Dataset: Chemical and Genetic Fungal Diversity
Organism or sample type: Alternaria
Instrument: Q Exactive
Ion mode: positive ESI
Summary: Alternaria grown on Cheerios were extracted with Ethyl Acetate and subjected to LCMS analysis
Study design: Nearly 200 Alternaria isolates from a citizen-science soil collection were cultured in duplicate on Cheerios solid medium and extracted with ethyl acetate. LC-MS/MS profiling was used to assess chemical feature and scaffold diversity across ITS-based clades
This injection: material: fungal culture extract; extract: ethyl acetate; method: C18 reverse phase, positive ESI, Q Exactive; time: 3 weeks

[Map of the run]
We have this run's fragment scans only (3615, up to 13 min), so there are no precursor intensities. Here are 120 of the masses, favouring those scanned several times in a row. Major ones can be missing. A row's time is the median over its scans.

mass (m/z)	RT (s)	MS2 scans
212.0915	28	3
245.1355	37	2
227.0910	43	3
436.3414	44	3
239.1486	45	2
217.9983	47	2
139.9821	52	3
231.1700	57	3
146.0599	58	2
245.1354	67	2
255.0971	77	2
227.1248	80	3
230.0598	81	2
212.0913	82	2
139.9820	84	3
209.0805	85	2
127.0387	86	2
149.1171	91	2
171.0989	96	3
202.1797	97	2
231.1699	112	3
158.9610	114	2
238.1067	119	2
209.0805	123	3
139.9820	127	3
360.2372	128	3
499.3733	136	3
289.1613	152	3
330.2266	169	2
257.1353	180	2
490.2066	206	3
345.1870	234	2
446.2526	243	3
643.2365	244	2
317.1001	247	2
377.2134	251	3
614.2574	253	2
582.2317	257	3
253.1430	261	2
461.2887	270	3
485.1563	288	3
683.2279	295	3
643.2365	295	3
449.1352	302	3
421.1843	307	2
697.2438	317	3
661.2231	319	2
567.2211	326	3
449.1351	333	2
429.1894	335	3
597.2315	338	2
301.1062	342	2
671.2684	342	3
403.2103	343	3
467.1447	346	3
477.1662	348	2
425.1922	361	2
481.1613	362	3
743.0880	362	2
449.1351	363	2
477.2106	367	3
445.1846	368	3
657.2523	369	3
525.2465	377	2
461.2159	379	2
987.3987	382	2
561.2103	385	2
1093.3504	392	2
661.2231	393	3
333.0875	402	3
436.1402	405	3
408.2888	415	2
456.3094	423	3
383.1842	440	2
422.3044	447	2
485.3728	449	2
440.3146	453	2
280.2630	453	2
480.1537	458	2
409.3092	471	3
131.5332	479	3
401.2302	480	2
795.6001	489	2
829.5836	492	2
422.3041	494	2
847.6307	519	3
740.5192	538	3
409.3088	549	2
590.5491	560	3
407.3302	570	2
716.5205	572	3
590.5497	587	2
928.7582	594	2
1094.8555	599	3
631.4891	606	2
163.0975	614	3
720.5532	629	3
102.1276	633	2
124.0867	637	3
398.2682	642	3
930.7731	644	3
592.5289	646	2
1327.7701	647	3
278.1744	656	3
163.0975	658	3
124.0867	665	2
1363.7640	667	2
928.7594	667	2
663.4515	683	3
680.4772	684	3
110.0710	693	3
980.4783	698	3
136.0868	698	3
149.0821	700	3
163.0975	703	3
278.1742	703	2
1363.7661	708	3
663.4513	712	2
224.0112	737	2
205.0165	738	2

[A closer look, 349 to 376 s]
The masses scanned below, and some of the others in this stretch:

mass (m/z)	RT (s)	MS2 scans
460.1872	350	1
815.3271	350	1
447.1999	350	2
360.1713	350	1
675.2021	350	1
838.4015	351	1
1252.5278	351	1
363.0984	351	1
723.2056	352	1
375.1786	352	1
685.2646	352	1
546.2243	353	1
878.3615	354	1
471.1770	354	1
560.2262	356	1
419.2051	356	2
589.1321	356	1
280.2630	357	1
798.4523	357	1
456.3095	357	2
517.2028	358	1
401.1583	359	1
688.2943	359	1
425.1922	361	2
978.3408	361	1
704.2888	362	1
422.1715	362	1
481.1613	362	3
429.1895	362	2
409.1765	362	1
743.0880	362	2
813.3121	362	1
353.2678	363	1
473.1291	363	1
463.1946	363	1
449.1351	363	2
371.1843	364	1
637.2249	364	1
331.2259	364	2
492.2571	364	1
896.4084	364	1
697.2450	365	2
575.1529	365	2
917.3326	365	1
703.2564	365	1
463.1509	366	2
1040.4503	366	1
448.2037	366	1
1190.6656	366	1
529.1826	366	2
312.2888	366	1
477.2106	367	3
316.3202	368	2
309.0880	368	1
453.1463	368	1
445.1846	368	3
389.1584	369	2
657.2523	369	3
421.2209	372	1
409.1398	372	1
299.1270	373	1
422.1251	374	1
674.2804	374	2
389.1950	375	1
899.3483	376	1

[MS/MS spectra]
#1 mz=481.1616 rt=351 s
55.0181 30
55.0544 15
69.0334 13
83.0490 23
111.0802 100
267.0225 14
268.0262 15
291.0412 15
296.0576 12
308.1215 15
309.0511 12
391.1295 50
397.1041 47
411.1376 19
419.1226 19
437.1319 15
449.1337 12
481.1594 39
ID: Best ion formula, uncertain: C24H30ClO8+. This scan alone may not settle the call.
Peak assignments:
  55.0181 = C3H3O+
  55.0544 = C4H7+
  69.0334 = C4H5O+
  83.0490 = C5H7O+
  111.0802 = C7H11O+
  291.0412 = C15H12ClO4+
  309.0511 = C15H14ClO5+
  391.1295 = C21H24ClO5+ loss of C3H6O3
  397.1041 = C19H22ClO7+ loss of C5H8O
  449.1337 = C23H26ClO7+ loss of CH4O
  481.1594 = C24H30ClO8+ precursor

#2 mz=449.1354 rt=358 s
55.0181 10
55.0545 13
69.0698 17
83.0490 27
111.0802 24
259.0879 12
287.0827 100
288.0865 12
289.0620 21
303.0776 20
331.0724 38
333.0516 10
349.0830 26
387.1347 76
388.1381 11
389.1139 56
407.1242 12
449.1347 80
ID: Neutral losses: C2H2O to 407.1242, C2H4O2 to 389.1139, C6H10O4 to 303.0776, C6H10O5 to 287.0827. Low-mass fragments fit 111.0802 C7H11O+, 83.0490 C5H7O+, 69.0698 C5H9+, 55.0545 C4H7+, 55.0181 C3H3O+.

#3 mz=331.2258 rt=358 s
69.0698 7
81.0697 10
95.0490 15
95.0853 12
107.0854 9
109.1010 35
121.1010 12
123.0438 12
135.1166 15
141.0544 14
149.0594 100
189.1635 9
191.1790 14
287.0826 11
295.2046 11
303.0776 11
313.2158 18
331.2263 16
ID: Ion formula C21H31O3+; adduct and structure open. Class: Prenol lipids.
Peak assignments:
  69.0698 = C5H9+
  81.0697 = C6H9+
  95.0490 = C6H7O+
  95.0853 = C7H11+
  107.0854 = C8H11+
  109.1010 = C8H13+
  121.1010 = C9H13+
  123.0438 = C7H7O2+
  135.1166 = C10H15+
  141.0544 = C7H9O3+
  149.0594 = C9H9O2+
  189.1635 = C14H21+
  191.1790 = C14H23+
  295.2046 = C21H27O+ loss of 2 H2O
  313.2158 = C21H29O2+ loss of H2O
  331.2263 = C21H31O3+ precursor

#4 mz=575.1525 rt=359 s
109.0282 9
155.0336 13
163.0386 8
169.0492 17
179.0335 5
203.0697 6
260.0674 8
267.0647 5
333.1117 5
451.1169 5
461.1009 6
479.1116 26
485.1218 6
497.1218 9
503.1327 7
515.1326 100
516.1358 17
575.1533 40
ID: Likely formula C31H26O11 ([M+H]+, ion C31H27O11+).
Peak assignments:
  109.0282 = C6H5O2+
  155.0336 = C7H7O4+
  163.0386 = C9H7O3+
  169.0492 = C8H9O4+
  179.0335 = C9H7O4+
  203.0697 = C12H11O3+
  267.0647 = C16H11O4+
  333.1117 = C21H17O4+
  451.1169 = C28H19O6+
  461.1009 = C29H17O6+
  479.1116 = C29H19O7+
  485.1218 = C28H21O8+ loss of C3H6O3
  497.1218 = C29H21O8+ loss of C2H6O3
  503.1327 = C28H23O9+ loss of C3H4O2
  515.1326 = C29H23O9+ loss of C2H4O2
  575.1533 = C31H27O11+ precursor
Ranked candidates for C31H26O11 [M+H]+:
  COC(=O)C12Oc3cc4c(c(O)c3C(O)=C1C(=O)CCC2O)C1C=CC2(C4)C(C(=O)c3c(O)cc(C)cc3C2O)C1=O (0.09)
  Xanthoquinodin B5, COC(=O)C12Oc3c(c(O)cc4c3C3C=CC5(C4)C(=C(O)c4c(O)cc(C)cc4C5O)C3=O)C(O)=C1C(=O)CCC2O (0.07)
  not listed (0.84)

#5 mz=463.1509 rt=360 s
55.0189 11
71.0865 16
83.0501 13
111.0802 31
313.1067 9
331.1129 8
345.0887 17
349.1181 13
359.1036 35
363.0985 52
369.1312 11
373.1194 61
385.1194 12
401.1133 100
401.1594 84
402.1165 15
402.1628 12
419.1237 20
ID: Likely formula C24H27ClO7 ([M+H]+, ion C24H28ClO7+).
Peak assignments:
  111.0802 = C7H11O+
  313.1067 = C18H17O5+
  345.0887 = C19H18ClO4+
  349.1181 = C19H22ClO4+
  359.1036 = C20H20ClO4+
  363.0985 = C19H20ClO5+
  369.1312 = C21H21O6+ loss of C3H7ClO
  373.1194 = C21H22ClO4+ loss of C3H6O3
  385.1194 = C22H22ClO4+ loss of C2H6O3
  401.1133 = C22H22ClO5+ loss of C2H6O2
  401.1594 = C22H25O7+ loss of C2H3Cl
  419.1237 = C22H24ClO6+ loss of C2H4O

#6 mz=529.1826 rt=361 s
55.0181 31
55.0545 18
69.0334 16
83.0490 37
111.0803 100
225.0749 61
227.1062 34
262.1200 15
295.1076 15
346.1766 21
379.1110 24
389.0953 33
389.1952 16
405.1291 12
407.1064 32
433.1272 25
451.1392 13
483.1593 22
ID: Low-mass fragments fit 111.0803 C7H11O+, 83.0490 C5H7O+, 69.0334 C4H5O+, 55.0545 C4H7+, 55.0181 C3H3O+.

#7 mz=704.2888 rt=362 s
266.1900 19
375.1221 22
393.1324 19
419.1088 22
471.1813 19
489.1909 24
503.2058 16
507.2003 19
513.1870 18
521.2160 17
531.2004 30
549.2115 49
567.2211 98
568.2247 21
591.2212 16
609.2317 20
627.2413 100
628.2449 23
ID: Unassigned.

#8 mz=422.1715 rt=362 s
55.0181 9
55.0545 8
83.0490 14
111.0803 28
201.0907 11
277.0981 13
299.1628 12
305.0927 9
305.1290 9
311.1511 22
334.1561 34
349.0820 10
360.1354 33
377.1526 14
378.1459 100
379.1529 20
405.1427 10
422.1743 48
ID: Formula candidates: C21H29NO6P+, score 0.76; C23H24N3O5+, score 0.13. Under C21H29NO6P+: fragments: 378.1459 C19H25NO5P+, 360.1354 C19H23NO4P+, 349.0820 C17H18O6P+, 334.1561 C18H25NO3P+, 305.1290 C17H22O3P+, 305.0927 C16H18O4P+, 299.1628 C19H23O3+, 277.0981 C15H18O3P+, 201.0907 C13H13O2+, 111.0803 C7H11O+, 83.0490 C5H7O+, 55.0545 C4H7+, 55.0181 C3H3O+.

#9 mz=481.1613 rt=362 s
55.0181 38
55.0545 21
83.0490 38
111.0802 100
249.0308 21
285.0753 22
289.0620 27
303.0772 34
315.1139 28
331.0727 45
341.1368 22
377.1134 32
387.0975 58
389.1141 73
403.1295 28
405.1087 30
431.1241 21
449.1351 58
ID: Likely formula C24H29ClO8 ([M+H]+, ion C24H30ClO8+).
Peak assignments:
  55.0181 = C3H3O+
  55.0545 = C4H7+
  83.0490 = C5H7O+
  111.0802 = C7H11O+
  249.0308 = C13H10ClO3+
  285.0753 = C16H13O5+
  289.0620 = C16H14ClO3+
  303.0772 = C17H16ClO3+
  315.1139 = C19H20ClO2+
  331.0727 = C18H16ClO4+
  377.1134 = C20H22ClO5+
  387.0975 = C21H20ClO5+
  389.1141 = C21H22ClO5+ loss of C3H8O3
  403.1295 = C22H24ClO5+ loss of C2H6O3
  405.1087 = C21H22ClO6+ loss of C3H8O2
  431.1241 = C23H24ClO6+
  449.1351 = C23H26ClO7+ loss of CH4O

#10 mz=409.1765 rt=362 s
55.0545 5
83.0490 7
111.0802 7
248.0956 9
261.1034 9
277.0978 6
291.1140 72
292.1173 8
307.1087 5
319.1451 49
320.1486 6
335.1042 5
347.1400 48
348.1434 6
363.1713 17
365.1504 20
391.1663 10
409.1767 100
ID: Tentatively CCC(C)C=CC1=CC2=C(Cl)C(=O)C(C)(O)C(CC(=O)C(C)C(C)O)C2=CO1 or a related isomer (C22H29ClO5, [M+H]+).
Peak assignments:
  55.0545 = C4H7+
  83.0490 = C5H7O+
  111.0802 = C7H11O+
  248.0956 = C15H17ClO+•
  261.1034 = C16H18ClO+
  277.0978 = C16H18ClO2+
  291.1140 = C17H20ClO2+
  307.1087 = C17H20ClO3+
  319.1451 = C19H24ClO2+ loss of C3H6O3
  335.1042 = C18H20ClO4+ loss of C4H10O
  347.1400 = C20H24ClO3+ loss of C2H6O2
  363.1713 = C21H28ClO3+ loss of CH2O2
  365.1504 = C20H26ClO4+ loss of C2H4O
  391.1663 = C22H28ClO4+ loss of H2O
  409.1767 = C22H30ClO5+ precursor
Ranked candidates for C22H29ClO5 [M+H]+:
  CCC(C)C=CC1=CC2=C(Cl)C(=O)C(C)(O)C(CC(=O)C(C)C(C)O)C2=CO1 (0.12)
  not listed (0.88)

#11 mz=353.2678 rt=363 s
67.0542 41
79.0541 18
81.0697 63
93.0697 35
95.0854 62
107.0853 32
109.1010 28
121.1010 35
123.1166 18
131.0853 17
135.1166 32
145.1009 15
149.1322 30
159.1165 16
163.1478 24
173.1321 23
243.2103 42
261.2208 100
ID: Lipid MG 18:3 (C21H36O4, [M+H]+); chains and positions are not fixed.
Peak assignments:
  67.0542 = C5H7+
  79.0541 = C6H7+
  81.0697 = C6H9+
  93.0697 = C7H9+
  95.0854 = C7H11+
  107.0853 = C8H11+
  109.1010 = C8H13+
  121.1010 = C9H13+
  123.1166 = C9H15+
  131.0853 = C10H11+
  135.1166 = C10H15+
  145.1009 = C11H13+
  149.1322 = C11H17+
  159.1165 = C12H15+
  163.1478 = C12H19+
  173.1321 = C13H17+
  243.2103 = C18H27+
  261.2208 = C18H29O+ loss of C3H8O3

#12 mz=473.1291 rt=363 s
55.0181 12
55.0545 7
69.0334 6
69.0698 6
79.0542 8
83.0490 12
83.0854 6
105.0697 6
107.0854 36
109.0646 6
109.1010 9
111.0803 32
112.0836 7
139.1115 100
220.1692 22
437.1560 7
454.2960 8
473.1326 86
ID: Low-mass fragments fit 139.1115 C9H15O+, 111.0803 C7H11O+, 109.1010 C8H13+, 109.0646 C7H9O+, 107.0854 C8H11+, 105.0697 C8H9+, 83.0854 C6H11+, 83.0490 C5H7O+, 79.0542 C6H7+, 69.0698 C5H9+, 69.0334 C4H5O+, 55.0545 C4H7+, 55.0181 C3H3O+.

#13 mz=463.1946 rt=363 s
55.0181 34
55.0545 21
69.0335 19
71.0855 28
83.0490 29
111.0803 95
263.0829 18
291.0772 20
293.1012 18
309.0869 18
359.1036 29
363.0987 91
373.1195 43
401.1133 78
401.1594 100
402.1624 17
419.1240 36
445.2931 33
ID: Best ion formula, uncertain: C24H31O9+. This ion alone may not settle the call.

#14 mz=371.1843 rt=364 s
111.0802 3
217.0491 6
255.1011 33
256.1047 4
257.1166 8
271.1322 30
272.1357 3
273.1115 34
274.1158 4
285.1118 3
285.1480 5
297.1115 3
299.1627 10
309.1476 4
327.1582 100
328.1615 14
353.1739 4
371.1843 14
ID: Ion formula C22H27O5+; adduct and structure open.
Peak assignments:
  217.0491 = C12H9O4+
  255.1011 = C16H15O3+
  257.1166 = C16H17O3+
  271.1322 = C17H19O3+
  273.1115 = C16H17O4+ loss of C6H10O
  285.1480 = C18H21O3+ loss of C4H6O2
  299.1627 = C19H23O3+ loss of C3H4O2
  327.1582 = C20H23O4+ loss of C2H4O
  353.1739 = C22H25O4+ loss of H2O
  371.1843 = C22H27O5+ precursor

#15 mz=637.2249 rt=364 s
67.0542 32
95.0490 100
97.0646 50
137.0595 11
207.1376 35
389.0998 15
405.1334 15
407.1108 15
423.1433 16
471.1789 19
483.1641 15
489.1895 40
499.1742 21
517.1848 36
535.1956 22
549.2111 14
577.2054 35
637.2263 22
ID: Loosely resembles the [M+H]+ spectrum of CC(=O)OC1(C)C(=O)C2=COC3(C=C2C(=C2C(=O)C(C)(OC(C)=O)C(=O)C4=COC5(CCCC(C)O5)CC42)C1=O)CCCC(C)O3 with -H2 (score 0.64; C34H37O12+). Formula candidates: C34H37O12+, score 0.24. Neutral losses: C2H4O2 to 577.2054. Low-mass fragments fit 97.0646 C6H9O+, 95.0490 C6H7O+, 67.0542 C5H7+.

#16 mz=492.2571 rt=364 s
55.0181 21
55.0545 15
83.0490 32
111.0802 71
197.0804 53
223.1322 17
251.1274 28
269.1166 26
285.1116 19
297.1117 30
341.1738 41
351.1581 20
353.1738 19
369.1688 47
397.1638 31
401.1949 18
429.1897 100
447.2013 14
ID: Best ion formula, uncertain: C26H38NO8+.
Peak assignments:
  55.0181 = C3H3O+
  55.0545 = C4H7+
  83.0490 = C5H7O+
  111.0802 = C7H11O+
  197.0804 = C10H13O4+
  223.1322 = C13H19O3+
  251.1274 = C14H19O4+
  269.1166 = C17H17O3+
  285.1116 = C17H17O4+
  341.1738 = C21H25O4+
  397.1638 = C23H25O6+
  401.1949 = C23H29O6+ loss of C3H9NO2
  429.1897 = C24H29O7+
  447.2013 = C24H31O8+ loss of C2H7N

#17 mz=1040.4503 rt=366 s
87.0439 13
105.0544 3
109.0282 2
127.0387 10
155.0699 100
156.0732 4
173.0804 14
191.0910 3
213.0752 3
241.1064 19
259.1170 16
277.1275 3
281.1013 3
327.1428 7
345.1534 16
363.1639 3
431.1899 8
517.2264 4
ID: Low-mass fragments fit 155.0699 C8H11O3+, 127.0387 C6H7O3+, 87.0439 C4H7O2+.

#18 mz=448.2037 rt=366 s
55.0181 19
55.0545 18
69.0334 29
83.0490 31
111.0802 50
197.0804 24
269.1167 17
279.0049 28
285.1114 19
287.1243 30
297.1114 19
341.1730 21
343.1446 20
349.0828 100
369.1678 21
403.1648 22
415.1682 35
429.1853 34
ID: Low-mass fragments fit 111.0802 C7H11O+, 83.0490 C5H7O+, 69.0334 C4H5O+, 55.0545 C4H7+, 55.0181 C3H3O+.

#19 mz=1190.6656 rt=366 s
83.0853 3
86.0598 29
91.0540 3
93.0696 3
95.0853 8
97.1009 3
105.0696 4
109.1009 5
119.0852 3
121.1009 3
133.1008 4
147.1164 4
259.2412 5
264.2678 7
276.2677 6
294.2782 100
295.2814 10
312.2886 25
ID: Low-mass fragments fit 95.0853 C7H11+, 86.0598 C4H8NO+.

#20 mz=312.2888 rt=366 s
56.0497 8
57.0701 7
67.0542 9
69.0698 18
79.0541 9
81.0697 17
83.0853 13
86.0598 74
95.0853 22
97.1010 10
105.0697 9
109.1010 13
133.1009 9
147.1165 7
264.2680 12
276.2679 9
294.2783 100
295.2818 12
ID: Ion formula C19H38NO2+; adduct and structure open.
Peak assignments:
  56.0497 = C3H6N+
  57.0701 = C4H9+
  67.0542 = C5H7+
  69.0698 = C5H9+
  79.0541 = C6H7+
  81.0697 = C6H9+
  83.0853 = C6H11+
  86.0598 = C4H8NO+
  95.0853 = C7H11+
  97.1010 = C7H13+
  105.0697 = C8H9+
  109.1010 = C8H13+
  133.1009 = C10H13+
  147.1165 = C11H15+
  264.2680 = C18H34N+ loss of CH4O2
  276.2679 = C19H34N+ loss of 2 H2O
  294.2783 = C19H36NO+ loss of H2O

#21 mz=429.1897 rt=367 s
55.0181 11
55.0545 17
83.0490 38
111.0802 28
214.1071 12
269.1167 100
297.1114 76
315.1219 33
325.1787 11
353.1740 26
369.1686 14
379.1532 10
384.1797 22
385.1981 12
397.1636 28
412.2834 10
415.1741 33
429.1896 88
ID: Best ion formula, uncertain: C24H29O7+.
Peak assignments:
  55.0181 = C3H3O+
  55.0545 = C4H7+
  83.0490 = C5H7O+
  111.0802 = C7H11O+
  269.1167 = C17H17O3+
  297.1114 = C18H17O4+
  315.1219 = C18H19O5+
  325.1787 = C21H25O3+
  353.1740 = C22H25O4+ loss of C2H4O3
  369.1686 = C22H25O5+ loss of C2H4O2
  379.1532 = C23H23O5+
  397.1636 = C23H25O6+ loss of CH4O
  415.1741 = C23H27O7+ loss of CH2
  429.1896 = C24H29O7+ precursor

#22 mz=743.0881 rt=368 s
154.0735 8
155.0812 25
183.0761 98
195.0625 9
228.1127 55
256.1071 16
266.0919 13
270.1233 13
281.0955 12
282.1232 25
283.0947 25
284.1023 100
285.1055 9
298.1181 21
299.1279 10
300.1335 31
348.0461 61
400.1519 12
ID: Low-mass fragments fit 155.0812 C7H11N2O2+.

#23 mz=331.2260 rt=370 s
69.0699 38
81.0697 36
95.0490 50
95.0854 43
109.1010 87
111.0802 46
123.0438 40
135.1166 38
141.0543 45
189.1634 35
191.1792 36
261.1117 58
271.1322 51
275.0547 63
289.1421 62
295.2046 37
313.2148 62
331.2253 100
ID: Ion formula C21H31O3+; adduct and structure open.
Peak assignments:
  69.0699 = C5H9+
  81.0697 = C6H9+
  95.0490 = C6H7O+
  95.0854 = C7H11+
  109.1010 = C8H13+
  111.0802 = C7H11O+
  123.0438 = C7H7O2+
  135.1166 = C10H15+
  141.0543 = C7H9O3+
  189.1634 = C14H21+
  191.1792 = C14H23+
  295.2046 = C21H27O+ loss of 2 H2O
  313.2148 = C21H29O2+ loss of H2O
  331.2253 = C21H31O3+ precursor
Ranked candidates for C21H30O3 [M+H]+:
  Turricolol E, CC(C)=CCCC(=CCCC(C)=CCc1cc(O)ccc1O)CO (0.15)
  CC(C)=CCCC(C)=C(O)CCC(C)=CCc1cc(O)ccc1O (0.05)
  not listed (0.80)

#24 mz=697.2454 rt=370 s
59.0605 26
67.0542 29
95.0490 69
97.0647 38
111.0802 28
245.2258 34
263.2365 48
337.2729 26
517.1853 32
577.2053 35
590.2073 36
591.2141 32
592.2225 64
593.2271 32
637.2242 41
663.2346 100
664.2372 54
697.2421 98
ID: Neutral losses: C2H4O2 to 637.2242. Low-mass fragments fit 111.0802 C7H11O+, 97.0647 C6H9O+, 95.0490 C6H7O+, 67.0542 C5H7+, 59.0605 C2H7N2+.

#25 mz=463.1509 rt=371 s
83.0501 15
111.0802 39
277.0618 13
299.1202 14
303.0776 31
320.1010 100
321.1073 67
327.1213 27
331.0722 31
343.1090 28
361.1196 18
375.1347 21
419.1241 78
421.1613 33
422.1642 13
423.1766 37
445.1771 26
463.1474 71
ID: Low-mass fragments fit 111.0802 C7H11O+.

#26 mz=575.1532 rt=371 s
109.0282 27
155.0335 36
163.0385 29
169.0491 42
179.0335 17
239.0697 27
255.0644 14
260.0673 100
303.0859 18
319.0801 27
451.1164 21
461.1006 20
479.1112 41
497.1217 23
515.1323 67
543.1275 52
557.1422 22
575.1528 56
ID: Likely formula C31H26O11 ([M+H]+, ion C31H27O11+).
Peak assignments:
  109.0282 = C6H5O2+
  155.0335 = C7H7O4+
  163.0385 = C9H7O3+
  169.0491 = C8H9O4+
  179.0335 = C9H7O4+
  239.0697 = C15H11O3+
  255.0644 = C15H11O4+
  260.0673 = C14H12O5+•
  303.0859 = C16H15O6+
  319.0801 = C16H15O7+
  451.1164 = C28H19O6+
  461.1006 = C29H17O6+
  479.1112 = C29H19O7+
  497.1217 = C29H21O8+ loss of C2H6O3
  515.1323 = C29H23O9+ loss of C2H4O2
  543.1275 = C30H23O10+ loss of CH4O
  557.1422 = C31H25O10+ loss of H2O
  575.1528 = C31H27O11+ precursor
Ranked candidates for C31H26O11 [M+H]+:
  COC(=O)C12Oc3cc4c(c(O)c3C(O)=C1C(=O)CCC2O)C1C=CC2(C4)C(C(=O)c3c(O)cc(C)cc3C2O)C1=O (0.09)
  Xanthoquinodin B5, COC(=O)C12Oc3c(c(O)cc4c3C3C=CC5(C4)C(=C(O)c4c(O)cc(C)cc4C5O)C3=O)C(O)=C1C(=O)CCC2O (0.07)
  not listed (0.84)

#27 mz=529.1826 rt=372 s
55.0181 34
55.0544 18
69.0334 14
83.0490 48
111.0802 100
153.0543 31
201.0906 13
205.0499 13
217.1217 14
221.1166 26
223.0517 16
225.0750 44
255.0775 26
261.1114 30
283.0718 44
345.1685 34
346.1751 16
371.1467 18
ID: Formula candidates: C29H30NaO8+, score 0.26. Low-mass fragments fit 153.0543 C8H9O3+, 111.0802 C7H11O+, 83.0490 C5H7O+, 69.0334 C4H5O+, 55.0544 C4H7+, 55.0181 C3H3O+.

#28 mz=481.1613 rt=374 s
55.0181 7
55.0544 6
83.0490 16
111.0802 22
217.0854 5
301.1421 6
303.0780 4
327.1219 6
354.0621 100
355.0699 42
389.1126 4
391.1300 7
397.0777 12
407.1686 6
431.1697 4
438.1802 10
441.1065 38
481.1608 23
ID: Ion formula C24H30ClO8+; adduct and structure open. This scan alone may not settle the call. Much of the strong signal is not assigned to this ion.

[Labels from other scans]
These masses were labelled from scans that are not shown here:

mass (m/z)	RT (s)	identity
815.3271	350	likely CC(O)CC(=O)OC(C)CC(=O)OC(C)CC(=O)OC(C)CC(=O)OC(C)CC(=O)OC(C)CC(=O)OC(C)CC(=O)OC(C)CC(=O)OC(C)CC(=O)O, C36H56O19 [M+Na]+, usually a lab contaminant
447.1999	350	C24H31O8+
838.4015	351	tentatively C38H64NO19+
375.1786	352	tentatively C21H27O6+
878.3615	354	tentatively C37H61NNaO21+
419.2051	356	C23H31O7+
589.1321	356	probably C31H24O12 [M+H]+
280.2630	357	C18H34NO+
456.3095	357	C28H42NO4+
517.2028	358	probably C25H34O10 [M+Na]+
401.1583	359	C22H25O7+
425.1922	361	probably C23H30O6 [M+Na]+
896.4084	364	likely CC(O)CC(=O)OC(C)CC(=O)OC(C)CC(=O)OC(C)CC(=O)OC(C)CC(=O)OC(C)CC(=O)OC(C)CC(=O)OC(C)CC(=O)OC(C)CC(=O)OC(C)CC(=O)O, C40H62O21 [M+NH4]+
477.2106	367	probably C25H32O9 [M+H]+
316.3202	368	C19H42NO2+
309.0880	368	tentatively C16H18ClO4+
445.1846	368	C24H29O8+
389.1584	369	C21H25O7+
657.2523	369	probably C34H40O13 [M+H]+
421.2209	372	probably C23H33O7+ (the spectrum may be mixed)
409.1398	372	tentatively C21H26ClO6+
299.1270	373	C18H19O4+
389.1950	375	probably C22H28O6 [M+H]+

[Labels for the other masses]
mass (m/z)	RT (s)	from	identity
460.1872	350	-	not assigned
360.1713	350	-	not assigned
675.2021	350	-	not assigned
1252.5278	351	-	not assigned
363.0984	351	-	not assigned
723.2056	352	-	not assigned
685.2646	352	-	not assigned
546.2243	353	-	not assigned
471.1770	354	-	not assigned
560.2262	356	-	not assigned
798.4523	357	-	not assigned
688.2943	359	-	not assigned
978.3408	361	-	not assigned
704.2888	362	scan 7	not assigned
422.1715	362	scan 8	not assigned
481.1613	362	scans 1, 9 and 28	probably C24H29ClO8 [M+H]+
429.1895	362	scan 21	tentatively C24H29O7+
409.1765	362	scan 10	tentatively CCC(C)C=CC1=CC2=C(Cl)C(=O)C(C)(O)C(CC(=O)C(C)C(C)O)C2=CO1 or an isomer, C22H29ClO5 [M+H]+
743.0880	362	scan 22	not assigned
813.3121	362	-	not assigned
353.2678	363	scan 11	MG 18:3, C21H36O4 [M+H]+
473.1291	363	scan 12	not assigned
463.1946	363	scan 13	tentatively C24H31O9+
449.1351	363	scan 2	not assigned
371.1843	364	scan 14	C22H27O5+
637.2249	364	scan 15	not assigned
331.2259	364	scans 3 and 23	C21H31O3+
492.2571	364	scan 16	tentatively C26H38NO8+
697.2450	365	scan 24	not assigned
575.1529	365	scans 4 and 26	probably C31H26O11 [M+H]+
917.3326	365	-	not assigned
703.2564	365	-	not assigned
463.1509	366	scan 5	probably C24H27ClO7 [M+H]+
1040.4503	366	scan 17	not assigned
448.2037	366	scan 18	not assigned
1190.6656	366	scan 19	not assigned
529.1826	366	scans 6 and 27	not assigned
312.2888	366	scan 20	C19H38NO2+
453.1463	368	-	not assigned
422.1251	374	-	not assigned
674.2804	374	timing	probably [M+NH4]+ of the molecule that gives 657.2523 (C34H40O13)
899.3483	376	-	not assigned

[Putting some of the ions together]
- At 369 s, 2 masses probably come from one molecule, C34H40O13: 657.2523 [M+H]+ and 674.2804 [M+NH4]+.